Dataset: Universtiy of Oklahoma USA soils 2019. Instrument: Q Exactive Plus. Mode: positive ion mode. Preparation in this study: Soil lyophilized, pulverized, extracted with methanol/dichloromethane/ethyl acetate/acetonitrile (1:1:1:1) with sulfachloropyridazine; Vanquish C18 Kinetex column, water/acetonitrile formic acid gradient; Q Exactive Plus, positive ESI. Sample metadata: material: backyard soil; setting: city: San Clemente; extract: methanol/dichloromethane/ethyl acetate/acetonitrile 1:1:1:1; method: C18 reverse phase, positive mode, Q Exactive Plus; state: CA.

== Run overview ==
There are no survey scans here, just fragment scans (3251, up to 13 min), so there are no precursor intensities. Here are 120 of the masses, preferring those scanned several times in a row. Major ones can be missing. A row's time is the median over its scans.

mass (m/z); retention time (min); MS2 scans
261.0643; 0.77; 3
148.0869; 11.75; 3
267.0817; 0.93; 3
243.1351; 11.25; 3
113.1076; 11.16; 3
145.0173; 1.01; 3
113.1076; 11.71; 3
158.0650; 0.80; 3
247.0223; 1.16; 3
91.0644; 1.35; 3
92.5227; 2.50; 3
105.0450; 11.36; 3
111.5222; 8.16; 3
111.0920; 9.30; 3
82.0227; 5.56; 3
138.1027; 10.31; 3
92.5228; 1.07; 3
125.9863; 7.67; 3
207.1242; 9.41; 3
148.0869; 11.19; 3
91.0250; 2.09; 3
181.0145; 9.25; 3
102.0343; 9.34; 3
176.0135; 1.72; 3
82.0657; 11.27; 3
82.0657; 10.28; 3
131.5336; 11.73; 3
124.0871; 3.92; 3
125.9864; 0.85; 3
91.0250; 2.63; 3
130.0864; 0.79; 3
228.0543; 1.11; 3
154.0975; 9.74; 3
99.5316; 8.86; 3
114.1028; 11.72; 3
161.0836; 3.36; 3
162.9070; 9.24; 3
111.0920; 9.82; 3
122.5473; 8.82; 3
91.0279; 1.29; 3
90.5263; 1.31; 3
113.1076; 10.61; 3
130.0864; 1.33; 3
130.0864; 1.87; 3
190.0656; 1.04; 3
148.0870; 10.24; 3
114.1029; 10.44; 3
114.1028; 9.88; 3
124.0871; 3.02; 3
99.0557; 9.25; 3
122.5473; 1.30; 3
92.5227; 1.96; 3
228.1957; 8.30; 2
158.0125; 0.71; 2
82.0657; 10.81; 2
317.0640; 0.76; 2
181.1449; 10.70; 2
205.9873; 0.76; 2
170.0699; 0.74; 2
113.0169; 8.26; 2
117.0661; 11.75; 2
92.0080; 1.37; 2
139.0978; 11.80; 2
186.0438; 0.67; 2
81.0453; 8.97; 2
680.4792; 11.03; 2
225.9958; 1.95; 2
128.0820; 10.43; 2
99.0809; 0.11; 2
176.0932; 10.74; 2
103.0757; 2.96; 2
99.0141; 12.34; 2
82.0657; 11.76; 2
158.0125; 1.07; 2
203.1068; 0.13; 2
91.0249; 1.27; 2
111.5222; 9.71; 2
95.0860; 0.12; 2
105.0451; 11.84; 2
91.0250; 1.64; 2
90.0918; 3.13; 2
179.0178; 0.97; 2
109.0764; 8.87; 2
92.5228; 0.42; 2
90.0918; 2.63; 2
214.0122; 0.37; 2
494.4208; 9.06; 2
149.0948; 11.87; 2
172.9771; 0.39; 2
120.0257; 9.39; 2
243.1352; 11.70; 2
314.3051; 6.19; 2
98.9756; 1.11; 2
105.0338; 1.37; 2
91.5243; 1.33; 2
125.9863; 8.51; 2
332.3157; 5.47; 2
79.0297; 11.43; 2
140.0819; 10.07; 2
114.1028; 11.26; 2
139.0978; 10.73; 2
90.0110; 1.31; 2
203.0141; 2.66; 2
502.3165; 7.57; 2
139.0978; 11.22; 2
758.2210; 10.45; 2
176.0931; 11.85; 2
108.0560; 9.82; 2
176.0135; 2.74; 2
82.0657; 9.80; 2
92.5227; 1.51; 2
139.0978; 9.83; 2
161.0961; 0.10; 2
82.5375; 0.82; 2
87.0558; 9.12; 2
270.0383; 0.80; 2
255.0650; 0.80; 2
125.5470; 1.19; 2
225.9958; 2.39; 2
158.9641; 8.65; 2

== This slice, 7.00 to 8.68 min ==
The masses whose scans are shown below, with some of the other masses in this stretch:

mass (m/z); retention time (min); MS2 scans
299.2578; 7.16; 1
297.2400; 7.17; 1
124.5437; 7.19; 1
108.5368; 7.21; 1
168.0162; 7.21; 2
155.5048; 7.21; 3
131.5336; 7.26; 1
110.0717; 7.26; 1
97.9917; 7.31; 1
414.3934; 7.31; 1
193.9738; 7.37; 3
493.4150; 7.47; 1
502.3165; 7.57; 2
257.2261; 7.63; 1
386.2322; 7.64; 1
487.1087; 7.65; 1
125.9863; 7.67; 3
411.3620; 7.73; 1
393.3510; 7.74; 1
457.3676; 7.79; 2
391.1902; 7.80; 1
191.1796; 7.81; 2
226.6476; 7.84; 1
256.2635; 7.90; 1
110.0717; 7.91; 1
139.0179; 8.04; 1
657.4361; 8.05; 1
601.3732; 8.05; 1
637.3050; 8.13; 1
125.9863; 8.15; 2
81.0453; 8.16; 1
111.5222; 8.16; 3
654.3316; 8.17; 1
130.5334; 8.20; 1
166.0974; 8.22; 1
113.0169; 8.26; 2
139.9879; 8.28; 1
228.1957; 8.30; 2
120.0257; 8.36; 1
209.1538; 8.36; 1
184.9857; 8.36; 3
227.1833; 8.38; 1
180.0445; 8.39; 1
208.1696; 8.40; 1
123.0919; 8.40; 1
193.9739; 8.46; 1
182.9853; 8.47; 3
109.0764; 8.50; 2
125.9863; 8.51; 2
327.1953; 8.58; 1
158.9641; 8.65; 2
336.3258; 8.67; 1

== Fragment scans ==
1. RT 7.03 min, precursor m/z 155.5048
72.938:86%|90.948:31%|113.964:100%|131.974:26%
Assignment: Reads as inorganic or metal-containing ion.

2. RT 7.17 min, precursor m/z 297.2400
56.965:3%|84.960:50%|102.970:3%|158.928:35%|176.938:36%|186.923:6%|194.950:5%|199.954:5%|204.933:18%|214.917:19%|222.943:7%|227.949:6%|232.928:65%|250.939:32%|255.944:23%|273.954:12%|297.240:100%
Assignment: Reads as inorganic or metal-containing ion.

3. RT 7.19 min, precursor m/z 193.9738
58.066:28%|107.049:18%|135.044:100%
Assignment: No confident formula. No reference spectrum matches.

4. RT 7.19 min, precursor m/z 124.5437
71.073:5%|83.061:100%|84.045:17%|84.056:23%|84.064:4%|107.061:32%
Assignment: No confident formula. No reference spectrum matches.

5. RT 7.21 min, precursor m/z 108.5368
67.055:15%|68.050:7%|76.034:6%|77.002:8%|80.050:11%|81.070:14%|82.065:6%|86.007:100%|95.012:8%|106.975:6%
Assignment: No confident formula. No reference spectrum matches.

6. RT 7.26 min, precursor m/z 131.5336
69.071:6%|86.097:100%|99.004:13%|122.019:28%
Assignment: No confident formula. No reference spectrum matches.

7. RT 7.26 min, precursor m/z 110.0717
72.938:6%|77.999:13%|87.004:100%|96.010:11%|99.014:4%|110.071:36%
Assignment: Tentative composition C5H8N3+. A better scan would help confirm this. Much of the strong signal is not assigned to this ion.

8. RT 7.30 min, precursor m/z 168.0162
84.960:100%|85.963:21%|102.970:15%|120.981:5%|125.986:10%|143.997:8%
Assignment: Reads as inorganic or metal-containing ion.

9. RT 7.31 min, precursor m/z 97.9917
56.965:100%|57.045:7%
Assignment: Reads as inorganic or metal-containing ion. A better scan would help confirm this.

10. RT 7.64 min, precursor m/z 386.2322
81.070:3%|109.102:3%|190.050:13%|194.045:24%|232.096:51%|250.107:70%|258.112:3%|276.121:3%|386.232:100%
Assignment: Tentative composition C23H32NO4+.
Fragment ions:
- 386.232 precursor
- 258.112 C15H16NO3+ loss of C8H16O
- 250.107 C13H16NO4+ loss of C10H16
- 232.096 C13H14NO3+ loss of C10H18O
- 194.045 C9H8NO4+ loss of C14H24
- 190.050 C10H8NO3+ loss of C13H24O
- 109.102 C8H13+
- 81.070 C6H9+

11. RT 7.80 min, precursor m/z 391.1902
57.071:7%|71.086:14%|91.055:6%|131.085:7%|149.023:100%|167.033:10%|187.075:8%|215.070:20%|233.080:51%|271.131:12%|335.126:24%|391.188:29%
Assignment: Ion C25H27O4+, likely [M+H]+ of C25H26O4; structure open.
Fragment ions:
- 391.188 precursor
- 233.080 C13H13O4+ loss of C12H14
- 215.070 C13H11O3+ loss of C12H16O
- 187.075 C12H11O2+
- 149.023 C8H5O3+
- 131.085 C10H11+
- 91.055 C7H7+
- 71.086 C5H11+
- 57.071 C4H9+
Chance of each structure for C25H26O4 [M+H]+:
- CC(C)=CCc1cc(C(=O)C=Cc2ccc(O)cc2)c(O)c2c1OC(C)(C)C=C2 (in silico) 0.10
- CC(C)=CCc1c(O)c(C(=O)C=Cc2ccc(O)cc2)cc2c1OC(C)(C)C=C2 (in silico) 0.06
- something else 0.84

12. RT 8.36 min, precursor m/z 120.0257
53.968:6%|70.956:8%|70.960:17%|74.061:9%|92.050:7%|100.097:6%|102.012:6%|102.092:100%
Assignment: No confident formula. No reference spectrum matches.

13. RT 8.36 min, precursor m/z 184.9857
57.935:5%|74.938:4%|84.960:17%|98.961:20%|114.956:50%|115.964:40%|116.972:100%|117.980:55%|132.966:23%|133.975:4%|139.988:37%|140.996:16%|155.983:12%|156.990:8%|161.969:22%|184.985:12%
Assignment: Reads as inorganic or metal-containing ion.

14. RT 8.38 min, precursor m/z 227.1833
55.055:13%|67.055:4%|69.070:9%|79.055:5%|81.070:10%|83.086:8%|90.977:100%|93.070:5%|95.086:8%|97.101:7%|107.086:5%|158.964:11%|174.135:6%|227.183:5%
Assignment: The ion is C13H24NO2+. The selected precursor is its M+1 isotope peak.

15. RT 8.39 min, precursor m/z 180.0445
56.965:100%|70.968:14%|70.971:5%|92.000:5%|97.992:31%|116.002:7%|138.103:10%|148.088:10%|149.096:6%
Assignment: Reads as calcium adduct ion (CaC6H10N3O+).

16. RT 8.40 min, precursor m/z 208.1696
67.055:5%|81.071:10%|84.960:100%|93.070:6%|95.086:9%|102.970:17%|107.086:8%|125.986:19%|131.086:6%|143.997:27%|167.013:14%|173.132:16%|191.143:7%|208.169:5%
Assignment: Tentative composition C13H22NO+. Much of the strong signal is not assigned to this ion.

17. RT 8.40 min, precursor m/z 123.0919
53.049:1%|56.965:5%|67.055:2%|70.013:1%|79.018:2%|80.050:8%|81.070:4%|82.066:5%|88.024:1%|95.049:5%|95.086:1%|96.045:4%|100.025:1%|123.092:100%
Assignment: The ion is C7H11N2+. A better scan would help confirm this.

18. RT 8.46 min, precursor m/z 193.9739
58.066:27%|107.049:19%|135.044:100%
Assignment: No confident formula. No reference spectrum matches.

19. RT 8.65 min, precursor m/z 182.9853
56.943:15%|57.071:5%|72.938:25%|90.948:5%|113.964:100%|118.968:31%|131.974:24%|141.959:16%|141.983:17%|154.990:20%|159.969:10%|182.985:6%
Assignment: Reads as inorganic or metal-containing ion.

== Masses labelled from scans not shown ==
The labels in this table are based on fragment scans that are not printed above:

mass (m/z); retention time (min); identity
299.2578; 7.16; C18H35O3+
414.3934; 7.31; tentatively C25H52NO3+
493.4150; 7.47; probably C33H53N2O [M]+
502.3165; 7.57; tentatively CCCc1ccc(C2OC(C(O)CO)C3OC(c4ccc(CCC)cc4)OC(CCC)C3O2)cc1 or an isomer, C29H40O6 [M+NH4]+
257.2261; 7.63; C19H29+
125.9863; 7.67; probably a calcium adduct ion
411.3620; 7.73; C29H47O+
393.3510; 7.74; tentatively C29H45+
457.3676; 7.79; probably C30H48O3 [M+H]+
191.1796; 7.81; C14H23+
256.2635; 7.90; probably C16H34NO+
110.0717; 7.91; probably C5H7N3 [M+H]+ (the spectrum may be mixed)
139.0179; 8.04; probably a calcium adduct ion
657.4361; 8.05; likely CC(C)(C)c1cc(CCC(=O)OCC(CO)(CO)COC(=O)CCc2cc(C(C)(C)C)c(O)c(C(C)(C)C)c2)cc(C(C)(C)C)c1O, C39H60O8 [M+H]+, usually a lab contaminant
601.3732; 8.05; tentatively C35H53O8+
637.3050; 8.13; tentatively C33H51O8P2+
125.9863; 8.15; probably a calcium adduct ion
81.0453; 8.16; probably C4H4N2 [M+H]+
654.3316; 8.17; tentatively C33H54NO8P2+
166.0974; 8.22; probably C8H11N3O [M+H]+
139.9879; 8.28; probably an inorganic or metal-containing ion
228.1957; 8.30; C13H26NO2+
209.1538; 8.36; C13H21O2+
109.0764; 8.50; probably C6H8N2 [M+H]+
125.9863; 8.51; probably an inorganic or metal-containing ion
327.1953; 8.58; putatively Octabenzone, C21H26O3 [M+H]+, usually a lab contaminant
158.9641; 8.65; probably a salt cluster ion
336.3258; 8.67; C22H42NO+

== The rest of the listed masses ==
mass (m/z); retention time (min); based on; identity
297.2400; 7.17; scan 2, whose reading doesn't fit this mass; not assigned
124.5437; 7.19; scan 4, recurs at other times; not assigned (perhaps background, or a peak's tail)
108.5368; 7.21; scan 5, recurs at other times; not assigned (perhaps background, or a peak's tail)
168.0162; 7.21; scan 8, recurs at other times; probably an inorganic or metal-containing ion (perhaps background, or a peak's tail)
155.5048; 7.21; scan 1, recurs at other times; probably an inorganic or metal-containing ion (perhaps background, or a peak's tail)
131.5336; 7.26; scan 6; not assigned
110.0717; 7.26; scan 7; tentatively C5H8N3+ (the spectrum may be mixed)
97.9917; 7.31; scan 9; probably an inorganic or metal-containing ion
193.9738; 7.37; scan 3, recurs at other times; not assigned (perhaps background, or a peak's tail)
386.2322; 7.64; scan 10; tentatively C23H32NO4+
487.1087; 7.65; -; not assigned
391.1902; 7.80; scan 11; probably C25H26O4 [M+H]+
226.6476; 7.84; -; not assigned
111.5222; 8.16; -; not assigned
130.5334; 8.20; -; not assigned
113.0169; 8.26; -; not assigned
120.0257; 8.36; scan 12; not assigned
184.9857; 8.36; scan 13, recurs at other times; probably an inorganic or metal-containing ion (perhaps background, or a peak's tail)
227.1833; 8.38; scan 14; perhaps an isotope peak of C13H24NO2+
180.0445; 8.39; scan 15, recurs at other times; probably a calcium adduct ion (perhaps background, or a peak's tail)
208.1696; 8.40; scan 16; tentatively C13H22NO+ (the spectrum may be mixed)
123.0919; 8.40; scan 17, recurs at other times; probably C7H11N2+ (perhaps background, or a peak's tail)
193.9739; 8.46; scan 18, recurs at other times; not assigned (perhaps background, or a peak's tail)
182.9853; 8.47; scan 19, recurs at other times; probably an inorganic or metal-containing ion (perhaps background, or a peak's tail)